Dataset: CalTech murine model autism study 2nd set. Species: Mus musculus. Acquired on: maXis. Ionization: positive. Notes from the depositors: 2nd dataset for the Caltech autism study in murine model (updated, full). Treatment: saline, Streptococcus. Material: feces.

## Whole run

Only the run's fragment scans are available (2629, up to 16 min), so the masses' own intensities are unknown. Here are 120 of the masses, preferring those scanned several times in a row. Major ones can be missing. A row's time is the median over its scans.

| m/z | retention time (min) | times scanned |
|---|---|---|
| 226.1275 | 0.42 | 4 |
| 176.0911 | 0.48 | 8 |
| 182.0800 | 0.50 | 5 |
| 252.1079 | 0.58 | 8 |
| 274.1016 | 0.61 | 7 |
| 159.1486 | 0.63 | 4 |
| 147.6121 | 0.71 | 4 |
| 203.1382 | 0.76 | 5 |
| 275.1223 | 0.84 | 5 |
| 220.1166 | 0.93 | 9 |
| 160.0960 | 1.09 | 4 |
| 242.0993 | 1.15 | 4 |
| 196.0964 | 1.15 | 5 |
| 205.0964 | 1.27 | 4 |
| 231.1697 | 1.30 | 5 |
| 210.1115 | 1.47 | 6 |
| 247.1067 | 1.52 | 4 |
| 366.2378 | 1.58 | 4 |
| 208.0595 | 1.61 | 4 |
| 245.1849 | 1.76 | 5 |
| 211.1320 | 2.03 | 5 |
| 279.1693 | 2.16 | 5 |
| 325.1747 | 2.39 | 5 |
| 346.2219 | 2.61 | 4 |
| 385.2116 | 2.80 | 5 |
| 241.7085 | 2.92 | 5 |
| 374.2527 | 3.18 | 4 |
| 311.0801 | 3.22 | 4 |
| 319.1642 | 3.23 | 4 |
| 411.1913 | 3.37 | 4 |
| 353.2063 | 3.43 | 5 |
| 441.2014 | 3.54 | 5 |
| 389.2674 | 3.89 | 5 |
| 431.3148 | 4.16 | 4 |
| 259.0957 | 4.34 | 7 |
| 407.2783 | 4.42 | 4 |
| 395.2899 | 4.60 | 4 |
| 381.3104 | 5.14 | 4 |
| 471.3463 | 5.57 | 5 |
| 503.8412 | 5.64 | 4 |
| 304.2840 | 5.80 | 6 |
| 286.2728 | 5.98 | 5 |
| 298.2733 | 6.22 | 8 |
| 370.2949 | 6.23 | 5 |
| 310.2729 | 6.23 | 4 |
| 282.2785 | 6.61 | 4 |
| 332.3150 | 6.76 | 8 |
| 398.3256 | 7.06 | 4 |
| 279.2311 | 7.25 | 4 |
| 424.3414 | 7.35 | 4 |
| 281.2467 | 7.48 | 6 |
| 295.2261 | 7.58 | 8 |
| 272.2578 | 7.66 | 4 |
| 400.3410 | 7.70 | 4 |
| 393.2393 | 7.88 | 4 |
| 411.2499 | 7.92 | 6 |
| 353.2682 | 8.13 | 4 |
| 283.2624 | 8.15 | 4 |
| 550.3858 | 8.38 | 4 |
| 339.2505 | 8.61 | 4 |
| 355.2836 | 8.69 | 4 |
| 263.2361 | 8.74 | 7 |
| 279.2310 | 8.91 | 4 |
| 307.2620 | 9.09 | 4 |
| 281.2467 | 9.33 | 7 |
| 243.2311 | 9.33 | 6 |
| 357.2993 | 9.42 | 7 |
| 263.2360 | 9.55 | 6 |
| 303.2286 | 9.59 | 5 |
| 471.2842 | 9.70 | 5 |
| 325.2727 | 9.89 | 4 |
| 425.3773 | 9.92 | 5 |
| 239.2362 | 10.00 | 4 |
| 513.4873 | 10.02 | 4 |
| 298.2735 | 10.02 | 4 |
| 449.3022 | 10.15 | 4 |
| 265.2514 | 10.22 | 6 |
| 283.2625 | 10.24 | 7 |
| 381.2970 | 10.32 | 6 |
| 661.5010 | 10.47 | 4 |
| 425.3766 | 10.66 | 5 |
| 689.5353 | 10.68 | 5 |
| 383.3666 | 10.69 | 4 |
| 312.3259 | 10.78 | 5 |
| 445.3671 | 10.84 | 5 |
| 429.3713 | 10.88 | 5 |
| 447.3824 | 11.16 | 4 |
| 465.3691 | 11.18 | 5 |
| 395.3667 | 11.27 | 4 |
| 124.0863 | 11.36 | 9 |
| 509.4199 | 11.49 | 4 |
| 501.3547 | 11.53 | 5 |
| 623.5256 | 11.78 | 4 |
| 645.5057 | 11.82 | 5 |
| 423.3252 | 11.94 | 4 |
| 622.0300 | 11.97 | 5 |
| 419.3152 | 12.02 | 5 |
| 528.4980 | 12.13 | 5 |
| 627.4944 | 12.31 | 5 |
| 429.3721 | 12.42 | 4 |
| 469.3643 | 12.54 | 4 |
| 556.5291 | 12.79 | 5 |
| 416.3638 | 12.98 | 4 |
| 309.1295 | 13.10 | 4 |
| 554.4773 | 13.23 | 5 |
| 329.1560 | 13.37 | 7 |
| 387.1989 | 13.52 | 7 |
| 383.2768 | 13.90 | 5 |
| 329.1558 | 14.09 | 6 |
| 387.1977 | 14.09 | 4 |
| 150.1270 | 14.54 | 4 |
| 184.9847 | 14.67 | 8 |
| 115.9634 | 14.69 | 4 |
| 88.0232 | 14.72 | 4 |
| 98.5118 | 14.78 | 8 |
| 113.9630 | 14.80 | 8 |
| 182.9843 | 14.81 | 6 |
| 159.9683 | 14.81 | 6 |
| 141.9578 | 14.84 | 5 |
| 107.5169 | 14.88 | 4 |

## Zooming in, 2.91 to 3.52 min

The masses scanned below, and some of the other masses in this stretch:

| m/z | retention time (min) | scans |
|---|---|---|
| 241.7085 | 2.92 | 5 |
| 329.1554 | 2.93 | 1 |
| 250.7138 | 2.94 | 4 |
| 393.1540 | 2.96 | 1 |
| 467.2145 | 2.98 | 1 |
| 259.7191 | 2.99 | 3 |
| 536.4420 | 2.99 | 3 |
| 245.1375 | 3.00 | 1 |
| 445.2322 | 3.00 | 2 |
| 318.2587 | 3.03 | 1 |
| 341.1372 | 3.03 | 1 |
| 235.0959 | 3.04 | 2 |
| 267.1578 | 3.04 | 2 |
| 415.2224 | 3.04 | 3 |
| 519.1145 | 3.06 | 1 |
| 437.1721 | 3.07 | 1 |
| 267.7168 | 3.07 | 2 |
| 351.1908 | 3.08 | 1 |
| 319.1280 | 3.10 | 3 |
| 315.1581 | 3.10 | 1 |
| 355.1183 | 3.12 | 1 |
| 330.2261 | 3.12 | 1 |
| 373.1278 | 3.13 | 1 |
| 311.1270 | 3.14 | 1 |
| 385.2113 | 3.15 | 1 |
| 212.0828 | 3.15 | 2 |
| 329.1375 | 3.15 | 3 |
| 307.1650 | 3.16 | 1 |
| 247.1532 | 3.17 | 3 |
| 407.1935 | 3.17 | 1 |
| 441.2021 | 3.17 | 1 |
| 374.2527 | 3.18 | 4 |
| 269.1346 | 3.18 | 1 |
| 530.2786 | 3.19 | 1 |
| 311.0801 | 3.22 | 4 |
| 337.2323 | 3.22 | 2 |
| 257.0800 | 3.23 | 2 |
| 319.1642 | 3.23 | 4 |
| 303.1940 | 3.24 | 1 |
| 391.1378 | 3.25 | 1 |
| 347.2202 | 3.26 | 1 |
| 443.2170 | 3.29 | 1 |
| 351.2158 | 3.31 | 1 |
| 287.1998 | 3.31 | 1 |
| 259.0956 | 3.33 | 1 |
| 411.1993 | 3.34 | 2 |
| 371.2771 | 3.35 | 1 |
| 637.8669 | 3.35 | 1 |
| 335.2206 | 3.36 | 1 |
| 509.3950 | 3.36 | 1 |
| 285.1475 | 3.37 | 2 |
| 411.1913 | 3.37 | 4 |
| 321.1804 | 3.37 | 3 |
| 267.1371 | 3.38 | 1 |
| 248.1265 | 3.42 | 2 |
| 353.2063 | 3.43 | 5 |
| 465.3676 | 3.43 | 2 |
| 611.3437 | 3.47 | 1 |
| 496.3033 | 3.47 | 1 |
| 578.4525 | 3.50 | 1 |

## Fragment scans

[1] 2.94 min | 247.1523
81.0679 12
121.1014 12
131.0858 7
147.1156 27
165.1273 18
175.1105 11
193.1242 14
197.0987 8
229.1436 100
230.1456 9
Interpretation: Ion formula probably C12H23O5+. Another ion of the same compound would help confirm this. Estimated probability 0.79.
Annotated peaks: 121.1014 = C9H13+; 131.0858 = C10H11+; 147.1156 = C11H15+; 165.1273 = C11H17O+; 175.1105 = C12H15O+; 229.1436 = C12H21O4+ (loss of H2O)

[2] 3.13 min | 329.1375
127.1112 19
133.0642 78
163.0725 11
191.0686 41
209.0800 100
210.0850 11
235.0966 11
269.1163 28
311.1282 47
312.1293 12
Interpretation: C19H21O5+; most likely C19H20O5 as [M+H]+. No structure assigned. Estimated probability 0.89.
Annotated peaks: 127.1112 = C8H15O+; 133.0642 = C9H9O+; 191.0686 = C11H11O3+; 209.0800 = C11H13O4+; 235.0966 = C13H15O4+ (loss of C6H6O); 269.1163 = C17H17O3+ (loss of C2H4O2)

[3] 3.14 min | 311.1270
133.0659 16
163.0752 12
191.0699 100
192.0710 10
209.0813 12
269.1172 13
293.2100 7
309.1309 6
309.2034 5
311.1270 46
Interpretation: Comes out with scan 2, and together they fit one molecule, C19H20O5, as [M+H]+ there and [M+H-H2O]+ here. The ion is then C19H19O4+.
Annotated peaks: 163.0752 = C10H11O2+; 191.0699 = C11H11O3+; 269.1172 = C17H17O3+ (loss of C2H2O); 311.1270 = precursor

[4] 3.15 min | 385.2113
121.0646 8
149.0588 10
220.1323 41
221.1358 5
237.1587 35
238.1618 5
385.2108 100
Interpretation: Composition C22H29N2O4+; not identified further. Estimated probability 0.99.
Annotated peaks: 121.0646 = C8H9O+; 149.0588 = C9H9O2+; 220.1323 = C13H18NO2+; 237.1587 = C13H21N2O2+; 385.2108 = precursor

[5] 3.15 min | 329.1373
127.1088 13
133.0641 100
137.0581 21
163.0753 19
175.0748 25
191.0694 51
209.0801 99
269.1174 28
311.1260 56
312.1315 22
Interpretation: Composition C19H21O5+; not identified further. Estimated probability 0.98.
Annotated peaks: 133.0641 = C9H9O+; 163.0753 = C10H11O2+; 175.0748 = C11H11O2+; 191.0694 = C11H11O3+; 209.0801 = C11H13O4+; 269.1174 = C17H17O3+ (loss of C2H4O2); 311.1260 = C19H19O4+ (loss of H2O)

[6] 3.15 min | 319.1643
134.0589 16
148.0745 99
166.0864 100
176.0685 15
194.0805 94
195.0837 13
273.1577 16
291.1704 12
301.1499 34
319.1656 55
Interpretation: C17H23N2O4+; most likely C17H22N2O4 as [M+H]+. No structure assigned. Estimated probability 0.94.
Annotated peaks: 134.0589 = C8H8NO+; 148.0745 = C9H10NO+; 166.0864 = C9H12NO2+; 194.0805 = C10H12NO3+; 273.1577 = C16H21N2O2+ (loss of CH2O2); 291.1704 = C16H23N2O3+ (loss of CO); 319.1656 = precursor

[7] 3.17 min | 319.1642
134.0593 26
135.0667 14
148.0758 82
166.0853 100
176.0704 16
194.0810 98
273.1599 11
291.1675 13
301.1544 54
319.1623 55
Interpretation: C17H23N2O4+; most likely C17H22N2O4 as [M+H]+. No structure assigned. Estimated probability 0.93.
Annotated peaks: 134.0593 = C8H8NO+; 135.0667 = C8H9NO+•; 148.0758 = C9H10NO+; 166.0853 = C9H12NO2+; 176.0704 = C10H10NO2+; 194.0810 = C10H12NO3+; 273.1599 = C16H21N2O2+ (loss of CH2O2); 301.1544 = C17H21N2O3+ (loss of H2O); 319.1623 = precursor

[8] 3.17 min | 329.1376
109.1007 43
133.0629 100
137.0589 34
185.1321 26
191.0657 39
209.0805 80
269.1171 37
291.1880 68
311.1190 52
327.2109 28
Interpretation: Ion formula probably C19H21O5+. Some main peaks are unassigned, so the spectrum may be mixed.

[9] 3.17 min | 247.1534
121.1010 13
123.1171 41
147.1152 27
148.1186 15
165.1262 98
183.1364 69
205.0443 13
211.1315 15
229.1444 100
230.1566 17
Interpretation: C12H23O5+; most likely C12H22O5 as [M+H]+. No structure assigned. Estimated probability 0.83.
Possible structures for C12H22O5 [M+H]+ (probability): 3-hydroxydodecanedioic acid, O=C(O)CCCCCCCCC(O)CC(=O)O (0.24); 2-hydroxydodecanedioic acid, O=C(O)CCCCCCCCCC(O)C(=O)O (0.10); not listed (0.66)
Annotated peaks: 121.1010 = C9H13+; 123.1171 = C9H15+; 165.1262 = C11H17O+; 183.1364 = C11H19O2+ (loss of CH2O2 + H2O); 211.1315 = C12H19O3+ (loss of 2 H2O)

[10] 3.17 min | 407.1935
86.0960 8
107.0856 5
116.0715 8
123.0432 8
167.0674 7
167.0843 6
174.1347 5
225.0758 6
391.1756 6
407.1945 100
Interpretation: C22H28N2NaO4+; most likely C22H28N2O4 as [M+Na]+. No structure assigned. Another ion of the same compound would help confirm this. Estimated probability 0.92.
Annotated peaks: 86.0960 = C5H12N+; 107.0856 = C8H11+; 123.0432 = C7H7O2+; 167.0674 = C7H12NaO3+; 167.0843 = C13H11+; 225.0758 = C12H12NNaO2+•; 391.1756 = C22H26NNaO4+•; 407.1945 = precursor

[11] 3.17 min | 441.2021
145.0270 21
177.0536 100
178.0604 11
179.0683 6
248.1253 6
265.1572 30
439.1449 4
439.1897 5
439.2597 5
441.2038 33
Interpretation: Tentative: Diferuloyl putrescine (C24H28N2O6, [M+H]+), COc1cc(C=CC(=O)NCCCCNC(=O)C=Cc2ccc(O)c(OC)c2)ccc1O, or a close isomer.
Annotated peaks: 145.0270 = C9H5O2+; 177.0536 = C10H9O3+; 265.1572 = C19H21O+; 441.2038 = precursor

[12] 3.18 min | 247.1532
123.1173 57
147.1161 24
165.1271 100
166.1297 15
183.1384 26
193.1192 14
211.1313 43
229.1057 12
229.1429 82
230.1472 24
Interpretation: C12H23O5+; most likely C12H22O5 as [M+H]+. No structure assigned. This scan alone may not settle the call. Estimated probability 0.78.
Possible structures for C12H22O5 [M+H]+ (probability): 3-hydroxydodecanedioic acid, O=C(O)CCCCCCCCC(O)CC(=O)O (0.22); 2-hydroxydodecanedioic acid, O=C(O)CCCCCCCCCC(O)C(=O)O (0.09); not listed (0.69)
Annotated peaks: 123.1173 = C9H15+; 147.1161 = C11H15+; 165.1271 = C11H17O+; 211.1313 = C12H19O3+ (loss of 2 H2O); 229.1429 = C12H21O4+ (loss of H2O)

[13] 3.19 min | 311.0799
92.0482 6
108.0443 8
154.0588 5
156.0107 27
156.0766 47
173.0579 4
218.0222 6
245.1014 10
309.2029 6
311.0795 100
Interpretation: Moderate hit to Sulfadimethoxine, COc1cc(NS(=O)(=O)c2ccc(N)cc2)nc(OC)n1; C12H14N4O4S as [M+H]+. The formula is firmer than the structure. The isomer Sulfadoxine (COc1ncnc(NS(=O)(=O)c2ccc(N)cc2)c1OC) fits about as well.
Annotated peaks: 92.0482 = C6H6N+; 108.0443 = C6H6NO+; 156.0107 = C6H6NO2S+; 156.0766 = C6H10N3O2+; 218.0222 = C6H8N3O4S+ (loss of C6H7N); 245.1014 = C12H13N4O2+ (loss of H2O2S); 311.0795 = precursor

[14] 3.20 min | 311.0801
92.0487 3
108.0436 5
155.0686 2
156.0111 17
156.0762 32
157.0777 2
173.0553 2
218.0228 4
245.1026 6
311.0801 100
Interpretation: [M+H]+ of C12H14N4O4S: Sulfadimethoxine, COc1cc(NS(=O)(=O)c2ccc(N)cc2)nc(OC)n1, or an isomer much like it. Estimated probability 0.98.
Possible structures for C12H14N4O4S [M+H]+ (probability): Sulfadimethoxine, COc1cc(NS(=O)(=O)c2ccc(N)cc2)nc(OC)n1 (0.39); sulphamoprine, COc1cc(OC)nc(NS(=O)(=O)c2ccc(N)cc2)n1 (0.09); Sulfadoxine, COc1ncnc(NS(=O)(=O)c2ccc(N)cc2)c1OC (0.05); not listed (0.47)
Annotated peaks: 92.0487 = C6H6N+; 108.0436 = C6H6NO+; 156.0111 = C6H6NO2S+; 156.0762 = C6H10N3O2+; 173.0553 = C6H9N2O4+; 218.0228 = C6H8N3O4S+ (loss of C6H7N); 245.1026 = C12H13N4O2+ (loss of H2O2S); 311.0801 = precursor

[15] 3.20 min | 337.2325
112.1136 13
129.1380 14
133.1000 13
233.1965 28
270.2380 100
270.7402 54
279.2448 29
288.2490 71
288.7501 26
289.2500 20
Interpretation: Small ions: 133.1000 C10H13+, 129.1380 C7H17N2+.

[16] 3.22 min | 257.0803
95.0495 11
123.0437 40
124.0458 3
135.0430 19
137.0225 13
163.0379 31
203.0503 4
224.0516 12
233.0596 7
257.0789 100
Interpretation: [M+H]+ of C15H12O4, probably Dihydrodaidzein, O=C1c2ccc(O)cc2OCC1c1ccc(O)cc1. Estimated probability 0.81.
Possible structures for C15H12O4 [M+H]+ (probability): Dihydrodaidzein, O=C1c2ccc(O)cc2OCC1c1ccc(O)cc1 (0.81); 4,6-dihydroxy-2-(4-hydroxyphenyl)-2,3-dihydroinden-1-one, O=C1c2cc(O)cc(O)c2CC1c1ccc(O)cc1 (0.03); not listed (0.16)
Annotated peaks: 95.0495 = C6H7O+ (*c1ccc(O)cc1); 123.0437 = C7H7O2+; 135.0430 = C8H7O2+; 137.0225 = C7H5O3+; 163.0379 = C9H7O3+ (*C1COc2cc(O)ccc2C1=O); 257.0789 = precursor

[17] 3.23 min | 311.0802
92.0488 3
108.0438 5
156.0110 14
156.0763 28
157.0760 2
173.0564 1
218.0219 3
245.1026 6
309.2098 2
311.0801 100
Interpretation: [M+H]+ of Sulfadimethoxine (C12H14N4O4S); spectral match. COc1cc(NS(=O)(=O)c2ccc(N)cc2)nc(OC)n1 The isomer Sulfadoxine (COc1ncnc(NS(=O)(=O)c2ccc(N)cc2)c1OC) fits about as well.
Annotated peaks: 92.0488 = C6H6N+; 108.0438 = C6H6NO+; 156.0110 = C6H6NO2S+; 156.0763 = C6H10N3O2+; 218.0219 = C6H8N3O4S+ (loss of C6H7N); 245.1026 = C12H13N4O2+ (loss of H2O2S); 311.0801 = precursor

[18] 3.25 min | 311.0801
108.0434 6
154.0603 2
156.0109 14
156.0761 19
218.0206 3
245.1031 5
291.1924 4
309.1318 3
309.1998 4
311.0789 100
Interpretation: Level 3: C12H14N4O4S | [M+H]+ | Sulfadimethoxine or isomer | COc1cc(NS(=O)(=O)c2ccc(N)cc2)nc(OC)n1 The spectrum does not separate it from Sulfadoxine (COc1ncnc(NS(=O)(=O)c2ccc(N)cc2)c1OC).
Annotated peaks: 108.0434 = C6H6NO+; 154.0603 = C6H8N3O2+; 156.0109 = C6H6NO2S+; 156.0761 = C6H10N3O2+; 245.1031 = C12H13N4O2+ (loss of H2O2S); 311.0789 = precursor

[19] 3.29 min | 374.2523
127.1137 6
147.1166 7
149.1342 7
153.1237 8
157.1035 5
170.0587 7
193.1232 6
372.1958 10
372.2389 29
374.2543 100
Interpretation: Ion formula probably C19H36NO6+. This spectrum alone may not be enough to confirm it.

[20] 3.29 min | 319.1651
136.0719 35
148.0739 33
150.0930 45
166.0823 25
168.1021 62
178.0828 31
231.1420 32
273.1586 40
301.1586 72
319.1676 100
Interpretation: Precursor loses CH2O2 to 273.1586. Small ions: 168.1021 C9H14NO2+.

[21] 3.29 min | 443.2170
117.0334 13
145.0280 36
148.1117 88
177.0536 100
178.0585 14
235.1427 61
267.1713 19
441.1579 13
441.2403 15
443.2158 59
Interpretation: Ion formula probably C24H31N2O6+. Estimated probability 0.60.
Annotated peaks: 117.0334 = C8H5O+; 145.0280 = C9H5O2+; 148.1117 = C10H14N+; 177.0536 = C10H9O3+; 235.1427 = C13H19N2O2+; 443.2158 = precursor

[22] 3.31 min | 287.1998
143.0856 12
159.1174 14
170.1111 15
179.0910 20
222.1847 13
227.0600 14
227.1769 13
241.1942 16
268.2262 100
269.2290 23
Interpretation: Ion formula probably C19H27O2+.

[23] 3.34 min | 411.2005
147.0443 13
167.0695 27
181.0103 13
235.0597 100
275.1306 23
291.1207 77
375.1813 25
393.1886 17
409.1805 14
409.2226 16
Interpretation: Ion formula probably C21H31O8+. Estimated probability 0.69.
Annotated peaks: 147.0443 = C9H7O2+; 167.0695 = C9H11O3+; 235.0597 = C12H11O5+; 291.1207 = C16H19O5+; 393.1886 = C21H29O7+ (loss of H2O)

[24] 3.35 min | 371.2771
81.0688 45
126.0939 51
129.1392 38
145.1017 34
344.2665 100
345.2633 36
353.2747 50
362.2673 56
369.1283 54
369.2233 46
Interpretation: Precursor loses HCN to 344.2665. Small ions: 81.0688 C6H9+.

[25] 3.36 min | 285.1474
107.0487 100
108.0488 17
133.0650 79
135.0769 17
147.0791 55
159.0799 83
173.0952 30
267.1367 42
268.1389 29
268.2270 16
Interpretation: Composition C18H21O3+; not identified further. Estimated probability 1.00.
Annotated peaks: 107.0487 = C7H7O+; 133.0650 = C9H9O+; 147.0791 = C10H11O+; 159.0799 = C11H11O+; 173.0952 = C12H13O+; 267.1367 = C18H19O2+ (loss of H2O)

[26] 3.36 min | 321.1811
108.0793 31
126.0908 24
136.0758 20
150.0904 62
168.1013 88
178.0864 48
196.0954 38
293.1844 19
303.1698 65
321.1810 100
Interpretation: C17H25N2O4+; most likely C17H24N2O4 as [M+H]+. No structure assigned. Estimated probability 0.90.
Annotated peaks: 126.0908 = C7H12NO+; 136.0758 = C8H10NO+; 150.0904 = C9H12NO+; 168.1013 = C9H14NO2+; 178.0864 = C10H12NO2+; 196.0954 = C10H14NO3+; 293.1844 = C16H25N2O3+ (loss of CO); 303.1698 = C17H23N2O3+ (loss of H2O); 321.1810 = precursor

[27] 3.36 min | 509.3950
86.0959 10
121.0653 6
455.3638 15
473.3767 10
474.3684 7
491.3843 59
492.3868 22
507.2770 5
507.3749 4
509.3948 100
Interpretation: Ion formula probably C29H53N2O5+. Estimated probability 0.58.
Annotated peaks: 86.0959 = C5H12N+; 121.0653 = C8H9O+; 491.3843 = C29H51N2O4+ (loss of H2O); 509.3948 = precursor

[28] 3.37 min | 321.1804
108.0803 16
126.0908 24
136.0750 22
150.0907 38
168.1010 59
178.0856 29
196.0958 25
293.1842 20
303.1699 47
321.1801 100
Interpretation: C17H25N2O4+; most likely C17H24N2O4 as [M+H]+. No structure assigned. Estimated probability 0.91.
Annotated peaks: 108.0803 = C7H10N+; 126.0908 = C7H12NO+; 136.0750 = C8H10NO+; 150.0907 = C9H12NO+; 168.1010 = C9H14NO2+; 178.0856 = C10H12NO2+; 196.0958 = C10H14NO3+; 293.1842 = C16H25N2O3+ (loss of CO); 303.1699 = C17H23N2O3+ (loss of H2O); 321.1801 = precursor

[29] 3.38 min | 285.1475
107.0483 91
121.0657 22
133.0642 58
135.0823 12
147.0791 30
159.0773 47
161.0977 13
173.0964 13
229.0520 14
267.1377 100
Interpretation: Composition C18H21O3+; not identified further. Estimated probability 1.00.
Annotated peaks: 107.0483 = C7H7O+; 133.0642 = C9H9O+; 147.0791 = C10H11O+; 267.1377 = C18H19O2+ (loss of H2O)

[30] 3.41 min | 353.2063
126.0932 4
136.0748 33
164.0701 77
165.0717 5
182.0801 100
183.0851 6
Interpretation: Ion formula probably C18H29N2O5+. This scan alone may not settle the call. Estimated probability 0.88.
Annotated peaks: 136.0748 = C8H10NO+; 164.0701 = C9H10NO2+; 182.0801 = C9H12NO3+

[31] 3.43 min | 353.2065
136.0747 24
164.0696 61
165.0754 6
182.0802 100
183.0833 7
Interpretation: Ion formula probably C18H29N2O5+. Estimated probability 0.71.
Annotated peaks: 136.0747 = C8H10NO+; 164.0696 = C9H10NO2+; 182.0802 = C9H12NO3+

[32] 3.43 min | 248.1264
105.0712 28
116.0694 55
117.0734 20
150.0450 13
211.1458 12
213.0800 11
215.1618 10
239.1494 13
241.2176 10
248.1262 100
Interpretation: Composition C14H18NO3+; not identified further. This scan alone may not settle the call.

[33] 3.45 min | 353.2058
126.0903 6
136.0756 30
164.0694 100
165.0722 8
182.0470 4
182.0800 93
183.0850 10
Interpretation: Ion formula probably C18H29N2O5+. Estimated probability 0.71.
Annotated peaks: 126.0903 = C7H12NO+; 136.0756 = C8H10NO+; 164.0694 = C9H10NO2+; 182.0800 = C9H12NO3+

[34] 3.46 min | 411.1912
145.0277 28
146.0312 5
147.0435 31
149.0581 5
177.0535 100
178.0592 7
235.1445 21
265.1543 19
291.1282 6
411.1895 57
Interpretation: [M+H]+ of C23H26N2O5, probably COc1cc(C=CC(=O)NCCCCNC(=O)C=Cc2ccc(O)cc2)ccc1O. Estimated probability 0.71.
Possible structures for C23H26N2O5 [M+H]+ (probability): COc1cc(C=CC(=O)NCCCCNC(=O)C=Cc2ccc(O)cc2)ccc1O (0.71); Coumaroyl feruloylputrescine, COc1cc(C=CC(=O)N(CCCCN)C(=O)C=Cc2ccc(O)cc2)ccc1O (0.04); not listed (0.25)
Annotated peaks: 145.0277 = C9H5O2+; 147.0435 = C9H7O2+ coumaroyl acylium; 177.0535 = C10H9O3+ feruloyl acylium; 265.1543 = C14H21N2O3+; 411.1895 = precursor

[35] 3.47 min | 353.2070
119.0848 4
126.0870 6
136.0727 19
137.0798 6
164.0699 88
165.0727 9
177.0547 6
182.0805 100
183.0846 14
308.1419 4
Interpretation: Ion formula probably C18H29N2O5+. Estimated probability 0.71.
Annotated peaks: 119.0848 = C9H11+; 137.0798 = C5H13O4+; 164.0699 = C9H10NO2+; 177.0547 = C10H9O3+; 182.0805 = C9H12NO3+

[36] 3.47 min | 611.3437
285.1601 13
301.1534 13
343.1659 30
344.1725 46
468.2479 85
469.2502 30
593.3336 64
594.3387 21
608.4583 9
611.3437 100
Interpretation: C33H47N4O7+; most likely C33H46N4O7 as [M+H]+. No structure assigned. Estimated probability 0.96. Likely class: Tetrapyrroles and derivatives.
Possible structures for C33H46N4O7 [M+H]+ (probability): CCC1C(C=C2NC(Cc3[nH]c(CC4NC(=O)C(C(C)O)=C4C)c(C)c3CCC(=O)O)=C(CCC(=O)O)C2C)NC(=O)C1C (0.06); CC=C1C(O)NC(Cc2[nH]c(C=c3[nH]c(=C(O)C4NC(=O)C(C)C4CC)c(C)c3CCC(=O)O)c(CCC(=O)O)c2C)C1C (0.06); not listed (0.88)
Annotated peaks: 285.1601 = C17H21N2O2+; 301.1534 = C17H21N2O3+; 343.1659 = C22H21N3O+•; 344.1725 = C19H24N2O4+•; 468.2479 = C26H34N3O5+; 593.3336 = C33H45N4O6+ (loss of H2O); 611.3437 = precursor

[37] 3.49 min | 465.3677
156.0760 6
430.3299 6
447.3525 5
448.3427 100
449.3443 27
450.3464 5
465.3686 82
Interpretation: C27H49N2O4+; most likely C27H48N2O4 as [M+H]+. No structure assigned. Estimated probability 0.73.
Possible structures for C27H48N2O4 [M+H]+ (probability): CC(CCC(=O)NCCCN)C1CCC2C3C(O)C(O)C4CC(O)CCC4(C)C3CCC12C (in silico) (0.15); CC(CCC(=O)NCCCN)C1C(O)CC2C3C(O)CC4CC(O)CCC4(C)C3CCC21C (in silico) (0.04); not listed (0.81)
Annotated peaks: 430.3299 = C27H44NO3+ (loss of H2O + NH3); 448.3427 = C27H46NO4+ (loss of NH3); 465.3686 = precursor

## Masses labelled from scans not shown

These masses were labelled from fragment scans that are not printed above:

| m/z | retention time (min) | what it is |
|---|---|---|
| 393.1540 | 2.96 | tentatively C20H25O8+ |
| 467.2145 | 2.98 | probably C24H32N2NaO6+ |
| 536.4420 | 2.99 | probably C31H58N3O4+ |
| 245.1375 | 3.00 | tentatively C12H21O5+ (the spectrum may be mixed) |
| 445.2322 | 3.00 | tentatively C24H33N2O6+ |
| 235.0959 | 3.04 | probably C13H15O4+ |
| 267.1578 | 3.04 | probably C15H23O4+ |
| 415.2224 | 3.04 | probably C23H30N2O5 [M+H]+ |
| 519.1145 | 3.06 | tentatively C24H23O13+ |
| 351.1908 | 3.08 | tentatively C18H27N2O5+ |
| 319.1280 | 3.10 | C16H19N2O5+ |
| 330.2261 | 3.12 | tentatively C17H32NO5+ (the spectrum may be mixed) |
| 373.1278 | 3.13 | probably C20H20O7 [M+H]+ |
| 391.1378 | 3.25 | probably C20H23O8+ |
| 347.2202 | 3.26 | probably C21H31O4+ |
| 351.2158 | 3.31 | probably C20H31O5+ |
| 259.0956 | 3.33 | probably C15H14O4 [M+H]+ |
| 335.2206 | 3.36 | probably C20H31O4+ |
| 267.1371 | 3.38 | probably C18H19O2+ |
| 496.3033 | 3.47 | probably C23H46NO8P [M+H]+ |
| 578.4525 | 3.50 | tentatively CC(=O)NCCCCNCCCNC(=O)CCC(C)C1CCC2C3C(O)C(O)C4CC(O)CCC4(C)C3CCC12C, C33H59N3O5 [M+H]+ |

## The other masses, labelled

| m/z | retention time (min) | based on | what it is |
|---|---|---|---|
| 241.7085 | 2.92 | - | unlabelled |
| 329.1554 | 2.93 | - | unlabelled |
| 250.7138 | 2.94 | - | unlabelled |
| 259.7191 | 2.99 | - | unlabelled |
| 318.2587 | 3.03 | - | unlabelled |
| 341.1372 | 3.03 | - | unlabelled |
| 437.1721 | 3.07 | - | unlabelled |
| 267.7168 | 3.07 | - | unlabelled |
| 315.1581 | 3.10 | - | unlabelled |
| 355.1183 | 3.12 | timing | probably [M+H-H2O]+ of the molecule that gives 373.1278 (C20H20O7) |
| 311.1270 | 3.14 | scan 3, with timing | probably [M+H-H2O]+ of the molecule that gives 329.1375 (C19H20O5) |
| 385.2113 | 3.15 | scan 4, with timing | probably [M+H]+ of the molecule that gives 407.1935 (C22H28N2O4) |
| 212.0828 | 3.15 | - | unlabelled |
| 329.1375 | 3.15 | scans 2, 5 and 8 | probably C19H20O5 [M+H]+ |
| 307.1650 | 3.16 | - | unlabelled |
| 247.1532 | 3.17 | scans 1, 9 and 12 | probably C12H22O5 [M+H]+ |
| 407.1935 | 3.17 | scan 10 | probably C22H28N2O4 [M+Na]+ |
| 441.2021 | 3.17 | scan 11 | tentatively Diferuloyl putrescine or an isomer, C24H28N2O6 [M+H]+ |
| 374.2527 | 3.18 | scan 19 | tentatively C19H36NO6+ |
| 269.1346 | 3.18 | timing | probably [M+Na]+ of the molecule that gives 247.1532 (C12H22O5) |
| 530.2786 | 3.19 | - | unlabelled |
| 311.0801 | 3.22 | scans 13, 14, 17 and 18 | Sulfadimethoxine or an isomer, C12H14N4O4S [M+H]+, often an added standard |
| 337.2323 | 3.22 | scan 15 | unlabelled |
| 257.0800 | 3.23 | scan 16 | likely Dihydrodaidzein, C15H12O4 [M+H]+ |
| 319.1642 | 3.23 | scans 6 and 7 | probably C17H22N2O4 [M+H]+ |
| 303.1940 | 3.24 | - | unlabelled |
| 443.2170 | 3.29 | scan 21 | tentatively C24H31N2O6+ |
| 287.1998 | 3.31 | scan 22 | tentatively C19H27O2+ |
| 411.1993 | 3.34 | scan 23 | tentatively C21H31O8+ |
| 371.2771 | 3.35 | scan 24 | unlabelled |
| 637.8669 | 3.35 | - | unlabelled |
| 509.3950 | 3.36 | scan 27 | tentatively C29H53N2O5+ |
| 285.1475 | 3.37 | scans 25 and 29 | C18H21O3+ |
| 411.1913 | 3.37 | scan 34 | likely COc1cc(C=CC(=O)NCCCCNC(=O)C=Cc2ccc(O)cc2)ccc1O, C23H26N2O5 [M+H]+ |
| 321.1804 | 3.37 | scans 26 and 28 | probably C17H24N2O4 [M+H]+ |
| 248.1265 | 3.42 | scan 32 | probably C14H18NO3+ |
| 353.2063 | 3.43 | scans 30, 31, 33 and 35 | tentatively C18H29N2O5+ |
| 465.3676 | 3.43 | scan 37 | probably C27H48N2O4 [M+H]+ |
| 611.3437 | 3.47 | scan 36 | probably C33H46N4O7 [M+H]+ |

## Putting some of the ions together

- At 3.13 min, 2 masses probably come from one molecule, C20H20O7: 373.1278 [M+H]+ and 355.1183 [M+H-H2O]+.
- At 3.15 min, 2 masses probably come from one molecule, C19H20O5: 329.1375 [M+H]+ and 311.1270 [M+H-H2O]+.
- At 3.17 min, 2 masses probably come from one molecule, C12H22O5: 247.1532 [M+H]+ and 269.1346 [M+Na]+.
- At 3.17 min, 2 masses probably come from one molecule, C22H28N2O4: 407.1935 [M+Na]+ and 385.2113 [M+H]+.